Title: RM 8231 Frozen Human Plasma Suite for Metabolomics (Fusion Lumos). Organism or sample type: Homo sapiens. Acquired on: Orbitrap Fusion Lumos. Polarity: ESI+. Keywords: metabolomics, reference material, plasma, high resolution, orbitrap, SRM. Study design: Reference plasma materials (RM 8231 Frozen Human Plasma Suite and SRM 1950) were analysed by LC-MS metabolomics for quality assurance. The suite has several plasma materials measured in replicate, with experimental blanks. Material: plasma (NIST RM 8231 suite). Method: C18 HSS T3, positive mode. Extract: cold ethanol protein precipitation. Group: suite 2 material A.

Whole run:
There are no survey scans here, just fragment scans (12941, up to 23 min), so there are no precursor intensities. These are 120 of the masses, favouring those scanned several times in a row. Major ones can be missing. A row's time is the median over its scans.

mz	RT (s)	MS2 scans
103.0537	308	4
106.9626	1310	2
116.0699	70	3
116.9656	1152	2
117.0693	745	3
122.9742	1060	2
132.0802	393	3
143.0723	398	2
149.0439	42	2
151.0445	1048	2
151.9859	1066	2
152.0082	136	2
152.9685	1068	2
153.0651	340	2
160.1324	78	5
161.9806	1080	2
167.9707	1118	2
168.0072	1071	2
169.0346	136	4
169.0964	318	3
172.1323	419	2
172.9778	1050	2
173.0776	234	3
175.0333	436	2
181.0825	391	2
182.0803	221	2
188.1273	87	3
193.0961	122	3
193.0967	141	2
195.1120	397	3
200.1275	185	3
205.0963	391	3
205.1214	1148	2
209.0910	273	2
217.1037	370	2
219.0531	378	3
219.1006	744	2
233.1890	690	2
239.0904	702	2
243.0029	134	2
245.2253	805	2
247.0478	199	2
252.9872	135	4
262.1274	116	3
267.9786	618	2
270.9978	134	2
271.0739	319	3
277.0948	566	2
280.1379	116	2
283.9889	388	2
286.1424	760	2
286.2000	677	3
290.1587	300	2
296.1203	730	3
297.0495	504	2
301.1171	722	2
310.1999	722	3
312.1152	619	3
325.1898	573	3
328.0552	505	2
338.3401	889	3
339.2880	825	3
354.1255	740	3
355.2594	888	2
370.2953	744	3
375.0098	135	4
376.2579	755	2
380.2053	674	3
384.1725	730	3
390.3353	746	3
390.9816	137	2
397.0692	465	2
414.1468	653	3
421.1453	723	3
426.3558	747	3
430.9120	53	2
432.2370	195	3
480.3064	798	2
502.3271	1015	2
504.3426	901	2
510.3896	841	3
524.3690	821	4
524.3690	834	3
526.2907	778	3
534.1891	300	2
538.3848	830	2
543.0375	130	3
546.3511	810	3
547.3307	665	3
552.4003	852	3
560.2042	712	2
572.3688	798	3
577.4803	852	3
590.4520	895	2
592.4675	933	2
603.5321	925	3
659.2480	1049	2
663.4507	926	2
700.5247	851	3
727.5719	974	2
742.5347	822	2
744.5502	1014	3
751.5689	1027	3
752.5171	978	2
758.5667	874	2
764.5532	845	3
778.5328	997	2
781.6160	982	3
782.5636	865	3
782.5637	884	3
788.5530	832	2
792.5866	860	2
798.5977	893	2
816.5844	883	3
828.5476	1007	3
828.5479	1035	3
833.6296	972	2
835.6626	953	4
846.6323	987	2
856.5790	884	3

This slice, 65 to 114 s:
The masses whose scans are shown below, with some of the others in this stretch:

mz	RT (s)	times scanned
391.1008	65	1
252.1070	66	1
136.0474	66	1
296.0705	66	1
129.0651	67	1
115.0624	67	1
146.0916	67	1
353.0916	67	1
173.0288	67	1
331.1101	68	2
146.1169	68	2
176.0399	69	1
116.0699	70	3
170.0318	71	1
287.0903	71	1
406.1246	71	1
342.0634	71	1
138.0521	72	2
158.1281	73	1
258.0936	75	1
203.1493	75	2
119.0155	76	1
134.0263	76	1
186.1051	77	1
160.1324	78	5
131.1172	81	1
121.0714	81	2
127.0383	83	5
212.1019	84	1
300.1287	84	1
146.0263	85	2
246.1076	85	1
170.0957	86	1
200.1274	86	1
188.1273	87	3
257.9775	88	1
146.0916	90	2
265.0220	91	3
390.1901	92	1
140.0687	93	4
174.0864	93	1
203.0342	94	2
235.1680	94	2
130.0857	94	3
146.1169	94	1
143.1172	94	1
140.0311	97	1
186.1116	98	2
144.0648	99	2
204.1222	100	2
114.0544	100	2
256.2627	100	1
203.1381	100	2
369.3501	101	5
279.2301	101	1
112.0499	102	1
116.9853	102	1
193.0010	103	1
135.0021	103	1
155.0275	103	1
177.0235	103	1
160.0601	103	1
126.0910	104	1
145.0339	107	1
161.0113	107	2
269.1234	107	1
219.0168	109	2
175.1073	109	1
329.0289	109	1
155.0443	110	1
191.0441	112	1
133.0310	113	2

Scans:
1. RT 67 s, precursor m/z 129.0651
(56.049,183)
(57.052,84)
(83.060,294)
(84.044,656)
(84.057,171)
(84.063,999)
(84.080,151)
Ion formula C5H9N2O2+; adduct and structure open.

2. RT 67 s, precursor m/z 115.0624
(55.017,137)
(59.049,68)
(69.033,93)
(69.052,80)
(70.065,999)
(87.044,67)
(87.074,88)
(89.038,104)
Small ions: 87.044 C4H7O2+, 70.065 C4H8N+, 69.033 C4H5O+, 59.049 C3H7O+, 55.017 C3H3O+. Formula: undetermined. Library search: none.

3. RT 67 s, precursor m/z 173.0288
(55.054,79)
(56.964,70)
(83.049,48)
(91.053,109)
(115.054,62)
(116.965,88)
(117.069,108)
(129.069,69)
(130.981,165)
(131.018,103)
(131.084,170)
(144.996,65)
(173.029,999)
Likely inorganic or metal-containing ion. A better scan would help confirm this. Estimated probability 0.72.

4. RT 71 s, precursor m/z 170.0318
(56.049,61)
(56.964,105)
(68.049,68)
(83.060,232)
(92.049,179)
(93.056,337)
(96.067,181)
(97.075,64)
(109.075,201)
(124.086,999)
Ion formula probably C4H9KN3O2+. Another ion of the same compound would help confirm this. Much of the strong signal is not assigned to this ion.

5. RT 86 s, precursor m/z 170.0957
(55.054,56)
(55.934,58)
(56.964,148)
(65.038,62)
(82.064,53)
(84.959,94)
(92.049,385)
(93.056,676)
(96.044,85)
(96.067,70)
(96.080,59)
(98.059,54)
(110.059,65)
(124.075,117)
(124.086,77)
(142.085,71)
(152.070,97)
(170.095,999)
Ion formula C12H12N+; adduct and structure open. A better scan would help confirm this. Estimated probability 0.98.
Peak assignments:
- 55.054: C4H7+
- 65.038: C5H5+
- 82.064: C5H8N+ loss of C7H4
- 92.049: C6H6N+ loss of C6H6
- 93.056: C6H7N+•
- 170.095: C12H12N+ (precursor)

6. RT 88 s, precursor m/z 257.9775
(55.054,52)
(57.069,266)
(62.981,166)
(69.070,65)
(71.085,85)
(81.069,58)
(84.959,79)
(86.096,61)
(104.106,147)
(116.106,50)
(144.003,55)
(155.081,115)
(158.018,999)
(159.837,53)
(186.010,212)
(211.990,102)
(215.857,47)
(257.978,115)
Small ions: 57.069 C4H9+, 55.054 C4H7+. Formula: undetermined. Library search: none.

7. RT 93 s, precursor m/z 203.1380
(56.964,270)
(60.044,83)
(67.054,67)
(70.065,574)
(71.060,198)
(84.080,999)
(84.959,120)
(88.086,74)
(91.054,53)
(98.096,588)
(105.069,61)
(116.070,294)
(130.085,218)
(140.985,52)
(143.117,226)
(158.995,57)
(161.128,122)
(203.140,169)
C9H19N2O3+; most likely C9H18N2O3 as [M+H]+. No structure assigned. Estimated probability 0.94. Likely class: Carboxylic acids and derivatives.
Peak assignments:
- 60.044: C2H6NO+
- 67.054: C5H7+
- 70.065: C4H8N+
- 71.060: C3H7N2+
- 84.080: C5H10N+
- 91.054: C7H7+
- 98.096: C6H12N+
- 105.069: C8H9+
- 116.070: C5H10NO2+ loss of C4H9NO
- 130.085: C6H12NO2+ loss of C3H7NO
- 143.117: C7H15N2O+ loss of C2H4O2
- 161.128: C7H17N2O2+ loss of C2H2O
- 203.140: C9H19N2O3+ (precursor)
Chance of each structure for C9H18N2O3 [M+H]+:
- N2-acetyl,N6-methyllysine, CNCCCCC(NC(C)=O)C(=O)O 0.41
- not listed 0.59

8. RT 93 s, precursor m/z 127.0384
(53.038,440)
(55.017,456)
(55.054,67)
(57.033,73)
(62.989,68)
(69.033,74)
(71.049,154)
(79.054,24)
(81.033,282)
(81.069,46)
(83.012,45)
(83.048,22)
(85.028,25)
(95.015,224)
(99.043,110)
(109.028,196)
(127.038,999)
Ion formula C6H7O3+; adduct and structure open. Estimated probability 0.99.
Peak assignments:
- 53.038: C4H5+ loss of C2H2O3
- 55.017: C3H3O+ loss of C3H4O2
- 55.054: C4H7+ loss of C2O3
- 57.033: C3H5O+ loss of C3H2O2
- 69.033: C4H5O+ loss of C2H2O2
- 71.049: C4H7O+ loss of C2O2
- 81.033: C5H5O+ loss of CH2O2
- 83.012: C4H3O2+ loss of C2H4O
- 83.048: C5H7O+ loss of CO2
- 85.028: C4H5O2+ loss of C2H2O
- 99.043: C5H7O2+ loss of CO
- 109.028: C6H5O2+ loss of H2O
- 127.038: C6H7O3+ (precursor)

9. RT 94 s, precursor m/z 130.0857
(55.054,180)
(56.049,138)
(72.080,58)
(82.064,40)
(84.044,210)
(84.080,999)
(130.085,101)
Ion formula C6H12NO2+; adduct and structure open. Possibly formed in the source. Estimated probability 1.00.
Peak assignments:
- 55.054: C4H7+ loss of C2H5NO2
- 56.049: C3H6N+ loss of C3H6O2
- 72.080: C4H10N+ loss of C2H2O2
- 82.064: C5H8N+ loss of CH4O2
- 84.044: C4H6NO+ loss of C2H6O
- 84.080: C5H10N+ loss of CH2O2
- 130.085: C6H12NO2+ (precursor)

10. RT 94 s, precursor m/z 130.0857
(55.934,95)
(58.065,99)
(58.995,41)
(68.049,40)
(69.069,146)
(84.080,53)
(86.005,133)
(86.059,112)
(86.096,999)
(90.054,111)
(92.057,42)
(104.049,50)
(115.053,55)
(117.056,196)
Ion formula C6H12NO2+; adduct and structure open. Possibly formed in the source. Estimated probability 0.99.
Peak assignments:
- 58.065: C3H8N+ loss of C3H4O2
- 68.049: C4H6N+ loss of C2H6O2
- 69.069: C5H9+ loss of CH3NO2
- 84.080: C5H10N+ loss of CH2O2
- 86.059: C4H8NO+ loss of C2H4O
- 86.096: C5H12N+ loss of CO2
- 90.054: C3H8NO2+ loss of C3H4

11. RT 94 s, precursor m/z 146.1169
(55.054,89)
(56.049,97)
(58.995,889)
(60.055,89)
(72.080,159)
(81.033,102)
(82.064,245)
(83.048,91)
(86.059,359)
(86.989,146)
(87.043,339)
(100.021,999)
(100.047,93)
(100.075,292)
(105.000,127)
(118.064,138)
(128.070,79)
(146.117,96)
Ion formula C7H16NO2+; adduct and structure open. Much of the strong signal is not assigned to this ion.

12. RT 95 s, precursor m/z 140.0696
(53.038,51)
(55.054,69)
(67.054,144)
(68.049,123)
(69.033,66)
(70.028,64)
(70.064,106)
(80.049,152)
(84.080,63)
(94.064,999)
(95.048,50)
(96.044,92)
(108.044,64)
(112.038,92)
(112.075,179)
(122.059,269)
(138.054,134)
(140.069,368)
Ion formula C7H10NO2+; adduct and structure open. Estimated probability 1.00.
Peak assignments:
- 53.038: C4H5+ loss of C3H5NO2
- 55.054: C4H7+ loss of C3H3NO2
- 67.054: C5H7+ loss of C2H3NO2
- 68.049: C4H6N+ loss of C3H4O2
- 69.033: C4H5O+ loss of C3H5NO
- 70.028: C3H4NO+ loss of C4H6O
- 70.064: C4H8N+ loss of C3H2O2
- 80.049: C5H6N+ loss of C2H4O2
- 84.080: C5H10N+ loss of C2O2
- 94.064: C6H8N+ loss of CH2O2
- 95.048: C6H7O+ loss of CH3NO
- 96.044: C5H6NO+ loss of C2H4O
- 108.044: C6H6NO+ loss of CH4O
- 112.038: C5H6NO2+ loss of C2H4
- 112.075: C6H10NO+ loss of CO
- 122.059: C7H8NO+ loss of H2O
- 140.069: C7H10NO2+ (precursor)
Chance of each structure:
- deferiprone, Cc1c(O)c(=O)ccn1C as [M+H]+ 0.07
- 5-(hydroxymethyl)-1-methylpyrrole-2-carbaldehyde, Cn1c(C=O)ccc1CO as [M+H]+ 0.06
- 1,4-dimethylpyridin-1-ium-2,3-diol, Cc1cc[n+](C)c(O)c1O as [M+H]+ 0.03
- not listed 0.84

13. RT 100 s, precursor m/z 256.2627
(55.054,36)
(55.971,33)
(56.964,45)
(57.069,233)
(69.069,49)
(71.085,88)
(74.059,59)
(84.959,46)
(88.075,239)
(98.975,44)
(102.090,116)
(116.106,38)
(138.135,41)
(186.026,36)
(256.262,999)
Likely Palmitamide, CCCCCCCCCCCCCCCC(N)=O or a close isomer (C16H33NO, [M+H]+). Estimated probability 0.77.
Peak assignments:
- 55.054: C4H7+
- 57.069: C4H9+
- 69.069: C5H9+
- 71.085: C5H11+
- 74.059: C3H8NO+
- 88.075: C4H10NO+
- 102.090: C5H12NO+
- 116.106: C6H14NO+
- 256.262: C16H34NO+ (precursor)
Chance of each structure for C16H33NO [M+H]+:
- Palmitamide, CCCCCCCCCCCCCCCC(N)=O 0.44
- not listed 0.56

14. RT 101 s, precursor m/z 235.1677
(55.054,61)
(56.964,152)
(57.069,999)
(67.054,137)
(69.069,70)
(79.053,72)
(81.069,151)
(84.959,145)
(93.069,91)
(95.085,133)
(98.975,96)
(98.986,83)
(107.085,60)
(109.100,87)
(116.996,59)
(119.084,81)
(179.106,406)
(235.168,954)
[M+H]+ of C15H22O2; a weak lead is 3,5-Ditert-butyl-4-hydroxybenzaldehyde, CC(C)(C)c1cc(C=O)cc(C(C)(C)C)c1O or something close to it. Estimated probability 0.54.
Peak assignments:
- 55.054: C4H7+
- 57.069: C4H9+
- 67.054: C5H7+
- 69.069: C5H9+
- 79.053: C6H7+
- 81.069: C6H9+
- 93.069: C7H9+
- 95.085: C7H11+
- 107.085: C8H11+
- 109.100: C8H13+
- 119.084: C9H11+
- 179.106: C11H15O2+ loss of C4H8
- 235.168: C15H23O2+ (precursor)
Chance of each structure for C15H22O2 [M+H]+:
- 3,5-Ditert-butyl-4-hydroxybenzaldehyde, CC(C)(C)c1cc(C=O)cc(C(C)(C)C)c1O 0.36
- 3,5-Di-tert-butylsalicylaldehyde, CC(C)(C)c1cc(C=O)c(O)c(C(C)(C)C)c1 0.12
- not listed 0.52

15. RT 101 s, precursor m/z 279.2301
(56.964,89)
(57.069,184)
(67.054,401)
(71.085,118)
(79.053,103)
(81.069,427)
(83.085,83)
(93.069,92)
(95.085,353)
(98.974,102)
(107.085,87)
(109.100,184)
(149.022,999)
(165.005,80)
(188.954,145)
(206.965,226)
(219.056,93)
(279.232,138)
Ion formula C18H31O2+; adduct and structure open. Estimated probability 1.00.
Peak assignments:
- 57.069: C4H9+
- 67.054: C5H7+
- 71.085: C5H11+
- 79.053: C6H7+
- 81.069: C6H9+
- 83.085: C6H11+
- 93.069: C7H9+
- 95.085: C7H11+
- 107.085: C8H11+
- 109.100: C8H13+
- 279.232: C18H31O2+ (precursor)

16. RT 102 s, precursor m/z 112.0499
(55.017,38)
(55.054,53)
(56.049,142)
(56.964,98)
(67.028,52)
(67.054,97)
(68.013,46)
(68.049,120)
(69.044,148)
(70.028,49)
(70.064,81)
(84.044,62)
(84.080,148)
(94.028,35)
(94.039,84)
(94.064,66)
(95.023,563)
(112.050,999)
[M+H]+ of C4H5N3O; a weak lead is Cytosine, N=c1ccnc(O)[nH]1 or something close to it. Estimated probability 0.62.
Peak assignments:
- 55.017: C3H3O+ loss of CH3N3
- 56.049: C3H6N+ loss of CN2O
- 67.028: C3H3N2+ loss of CH3NO
- 68.013: C3H2NO+ loss of CH4N2
- 69.044: C3H5N2+ loss of HNCO
- 70.028: C3H4NO+ loss of CH2N2
- 94.039: C4H4N3+ loss of H2O
- 95.023: C4H3N2O+ loss of NH3
- 112.050: C4H6N3O+ (precursor)
Chance of each structure for C4H5N3O [M+H]+:
- Cytosine, N=c1ccnc(O)[nH]1 0.43
- 1-hydroxypyrimidin-4-imine, N=c1ccn(O)cn1 0.05
- not listed 0.52

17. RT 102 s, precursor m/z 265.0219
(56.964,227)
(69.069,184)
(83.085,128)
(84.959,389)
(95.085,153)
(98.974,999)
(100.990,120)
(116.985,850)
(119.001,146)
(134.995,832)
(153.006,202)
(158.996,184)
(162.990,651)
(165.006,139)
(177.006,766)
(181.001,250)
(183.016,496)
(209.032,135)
Likely calcium adduct ion: CaC7H13O8+. Estimated probability 0.56.

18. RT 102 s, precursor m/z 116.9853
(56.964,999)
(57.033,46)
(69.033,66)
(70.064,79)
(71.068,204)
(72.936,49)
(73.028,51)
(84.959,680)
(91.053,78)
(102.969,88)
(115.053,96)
Likely inorganic or metal-containing ion. Estimated probability 0.80.

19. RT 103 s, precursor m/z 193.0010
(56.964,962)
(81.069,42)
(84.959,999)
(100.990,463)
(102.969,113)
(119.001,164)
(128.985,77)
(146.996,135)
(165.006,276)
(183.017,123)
Likely calcium adduct ion: CaC4H9O6+. Estimated probability 0.77.

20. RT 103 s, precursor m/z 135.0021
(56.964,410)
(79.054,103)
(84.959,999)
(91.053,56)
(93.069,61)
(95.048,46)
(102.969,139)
Formula: undetermined. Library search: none.

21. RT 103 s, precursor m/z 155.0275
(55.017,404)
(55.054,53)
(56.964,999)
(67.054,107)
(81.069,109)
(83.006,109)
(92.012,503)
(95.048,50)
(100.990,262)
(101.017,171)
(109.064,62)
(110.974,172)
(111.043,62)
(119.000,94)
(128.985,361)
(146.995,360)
Small ions: 95.048 C6H7O+, 67.054 C5H7+, 55.054 C4H7+, 55.017 C3H3O+. Formula: undetermined. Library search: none.

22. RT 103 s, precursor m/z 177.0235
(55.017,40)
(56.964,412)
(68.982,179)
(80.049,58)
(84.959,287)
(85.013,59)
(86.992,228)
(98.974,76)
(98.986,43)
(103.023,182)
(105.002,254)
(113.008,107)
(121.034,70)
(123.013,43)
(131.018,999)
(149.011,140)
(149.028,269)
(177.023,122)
Mass differences fit CO to 149.028, CH2O2 to 131.018, CH2O2 + H2O to 113.008, C2H2O3 to 103.023. Formula: undetermined. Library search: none.

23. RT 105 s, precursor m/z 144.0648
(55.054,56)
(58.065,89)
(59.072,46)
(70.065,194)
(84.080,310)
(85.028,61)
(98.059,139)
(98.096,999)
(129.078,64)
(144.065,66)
C6H10NO3+; most likely C6H9NO3 as [M+H]+. No structure assigned. Much of the strong signal is not assigned to this ion.

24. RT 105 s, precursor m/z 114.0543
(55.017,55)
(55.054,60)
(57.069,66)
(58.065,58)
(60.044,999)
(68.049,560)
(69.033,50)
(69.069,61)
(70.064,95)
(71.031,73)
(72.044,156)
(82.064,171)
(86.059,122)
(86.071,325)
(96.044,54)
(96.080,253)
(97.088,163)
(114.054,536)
C5H8NO2+; most likely C5H7NO2 as [M+H]+. No structure assigned. Estimated probability 0.81.
Peak assignments:
- 55.017: C3H3O+ loss of C2H5NO
- 55.054: C4H7+ loss of CHNO2
- 58.065: C3H8N+ loss of C2O2
- 60.044: C2H6NO+ loss of C3H2O
- 68.049: C4H6N+ loss of CH2O2
- 69.033: C4H5O+ loss of CH3NO
- 70.064: C4H8N+ loss of CO2
- 72.044: C3H6NO+ loss of C2H2O
- 86.059: C4H8NO+ loss of CO
- 96.044: C5H6NO+ loss of H2O
- 114.054: C5H8NO2+ (precursor)

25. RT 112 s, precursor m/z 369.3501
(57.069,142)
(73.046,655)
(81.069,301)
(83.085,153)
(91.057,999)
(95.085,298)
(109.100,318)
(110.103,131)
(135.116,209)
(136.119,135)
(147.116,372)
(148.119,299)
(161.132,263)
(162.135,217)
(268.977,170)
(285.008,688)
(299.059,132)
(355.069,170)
Ion formula C27H45+; adduct and structure open. A better scan would help confirm this. Much of the strong signal is not assigned to this ion.

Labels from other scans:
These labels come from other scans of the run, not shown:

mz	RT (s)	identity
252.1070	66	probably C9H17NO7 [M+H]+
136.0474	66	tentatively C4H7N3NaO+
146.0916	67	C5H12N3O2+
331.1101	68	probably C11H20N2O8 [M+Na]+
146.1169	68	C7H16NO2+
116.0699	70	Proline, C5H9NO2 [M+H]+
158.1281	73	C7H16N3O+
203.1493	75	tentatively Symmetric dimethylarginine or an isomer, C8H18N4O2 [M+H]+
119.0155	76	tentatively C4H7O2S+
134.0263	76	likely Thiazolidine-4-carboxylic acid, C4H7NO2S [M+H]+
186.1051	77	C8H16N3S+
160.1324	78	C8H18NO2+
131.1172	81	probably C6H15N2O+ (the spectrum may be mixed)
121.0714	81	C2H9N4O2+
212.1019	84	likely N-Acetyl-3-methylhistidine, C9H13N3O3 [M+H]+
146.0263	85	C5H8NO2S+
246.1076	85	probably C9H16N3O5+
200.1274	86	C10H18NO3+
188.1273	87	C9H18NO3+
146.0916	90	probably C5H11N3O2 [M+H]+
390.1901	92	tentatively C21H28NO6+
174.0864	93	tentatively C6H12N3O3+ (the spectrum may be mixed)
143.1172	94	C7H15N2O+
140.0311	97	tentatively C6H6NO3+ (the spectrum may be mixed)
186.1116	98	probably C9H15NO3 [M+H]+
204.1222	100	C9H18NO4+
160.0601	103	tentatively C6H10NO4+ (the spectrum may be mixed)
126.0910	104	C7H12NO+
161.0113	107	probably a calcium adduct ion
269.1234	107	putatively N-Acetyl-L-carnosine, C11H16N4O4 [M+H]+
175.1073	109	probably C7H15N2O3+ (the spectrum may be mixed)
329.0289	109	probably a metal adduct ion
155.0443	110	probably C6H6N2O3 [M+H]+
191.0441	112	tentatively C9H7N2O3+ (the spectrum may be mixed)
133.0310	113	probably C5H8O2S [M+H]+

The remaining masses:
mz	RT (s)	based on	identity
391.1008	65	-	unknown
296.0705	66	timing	probably [M+2Na-H]+ of the molecule that gives 252.1070 (C9H17NO7)
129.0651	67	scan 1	probably C5H9N2O2+
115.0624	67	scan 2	unknown
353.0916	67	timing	probably [M+2Na-H]+ of the molecule that gives 331.1101 (C11H20N2O8)
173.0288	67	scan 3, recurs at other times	probably an inorganic or metal-containing ion (perhaps background, or a peak's tail)
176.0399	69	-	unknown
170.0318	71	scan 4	tentatively C4H9KN3O2+ (the spectrum may be mixed)
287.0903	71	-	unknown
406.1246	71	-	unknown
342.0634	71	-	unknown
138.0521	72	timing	probably [M+Na]+ of the molecule that gives 116.0699 (Proline)
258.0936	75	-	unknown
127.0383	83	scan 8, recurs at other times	C6H7O3+ (perhaps background, or a peak's tail)
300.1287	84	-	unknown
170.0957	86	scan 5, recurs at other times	probably C12H12N+ (perhaps background, or a peak's tail)
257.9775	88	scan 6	unknown
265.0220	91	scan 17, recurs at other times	probably a calcium adduct ion (perhaps background, or a peak's tail)
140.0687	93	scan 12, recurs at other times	C7H10NO2+ (perhaps background, or a peak's tail)
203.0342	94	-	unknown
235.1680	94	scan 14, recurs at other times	tentatively 3,5-Ditert-butyl-4-hydroxybenzaldehyde or an isomer, C15H22O2 [M+H]+, usually a lab contaminant (perhaps background, or a peak's tail)
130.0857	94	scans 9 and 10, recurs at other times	C6H12NO2+ (perhaps background, or a peak's tail)
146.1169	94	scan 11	probably C7H16NO2+ (the spectrum may be mixed)
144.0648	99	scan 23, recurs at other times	probably C6H9NO3 [M+H]+ (the spectrum may be mixed) (perhaps background, or a peak's tail)
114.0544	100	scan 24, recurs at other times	probably C5H7NO2 [M+H]+ (perhaps background, or a peak's tail)
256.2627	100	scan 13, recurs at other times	likely Palmitamide or an isomer, C16H33NO [M+H]+, usually a lab contaminant (perhaps background, or a peak's tail)
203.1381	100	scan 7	probably C9H18N2O3 [M+H]+
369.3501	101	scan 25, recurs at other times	probably C27H45+ (the spectrum may be mixed) (perhaps background, or a peak's tail)
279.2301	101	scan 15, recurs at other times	C18H31O2+ (perhaps background, or a peak's tail)
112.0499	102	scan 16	tentatively Cytosine or an isomer, C4H5N3O [M+H]+
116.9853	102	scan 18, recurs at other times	probably an inorganic or metal-containing ion (perhaps background, or a peak's tail)
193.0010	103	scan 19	probably a calcium adduct ion
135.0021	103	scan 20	unknown
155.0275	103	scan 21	unknown
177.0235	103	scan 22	unknown
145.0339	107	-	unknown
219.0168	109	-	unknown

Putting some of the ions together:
- At 66 s, 2 masses probably come from one molecule, C9H17NO7: 252.1070 [M+H]+ and 296.0705 [M+2Na-H]+.
- At 68 s, 2 masses probably come from one molecule, C11H20N2O8: 331.1101 [M+Na]+ and 353.0916 [M+2Na-H]+.
- At 70 s, 2 masses probably come from one molecule, Proline (C5H9NO2): 116.0699 [M+H]+ and 138.0521 [M+Na]+.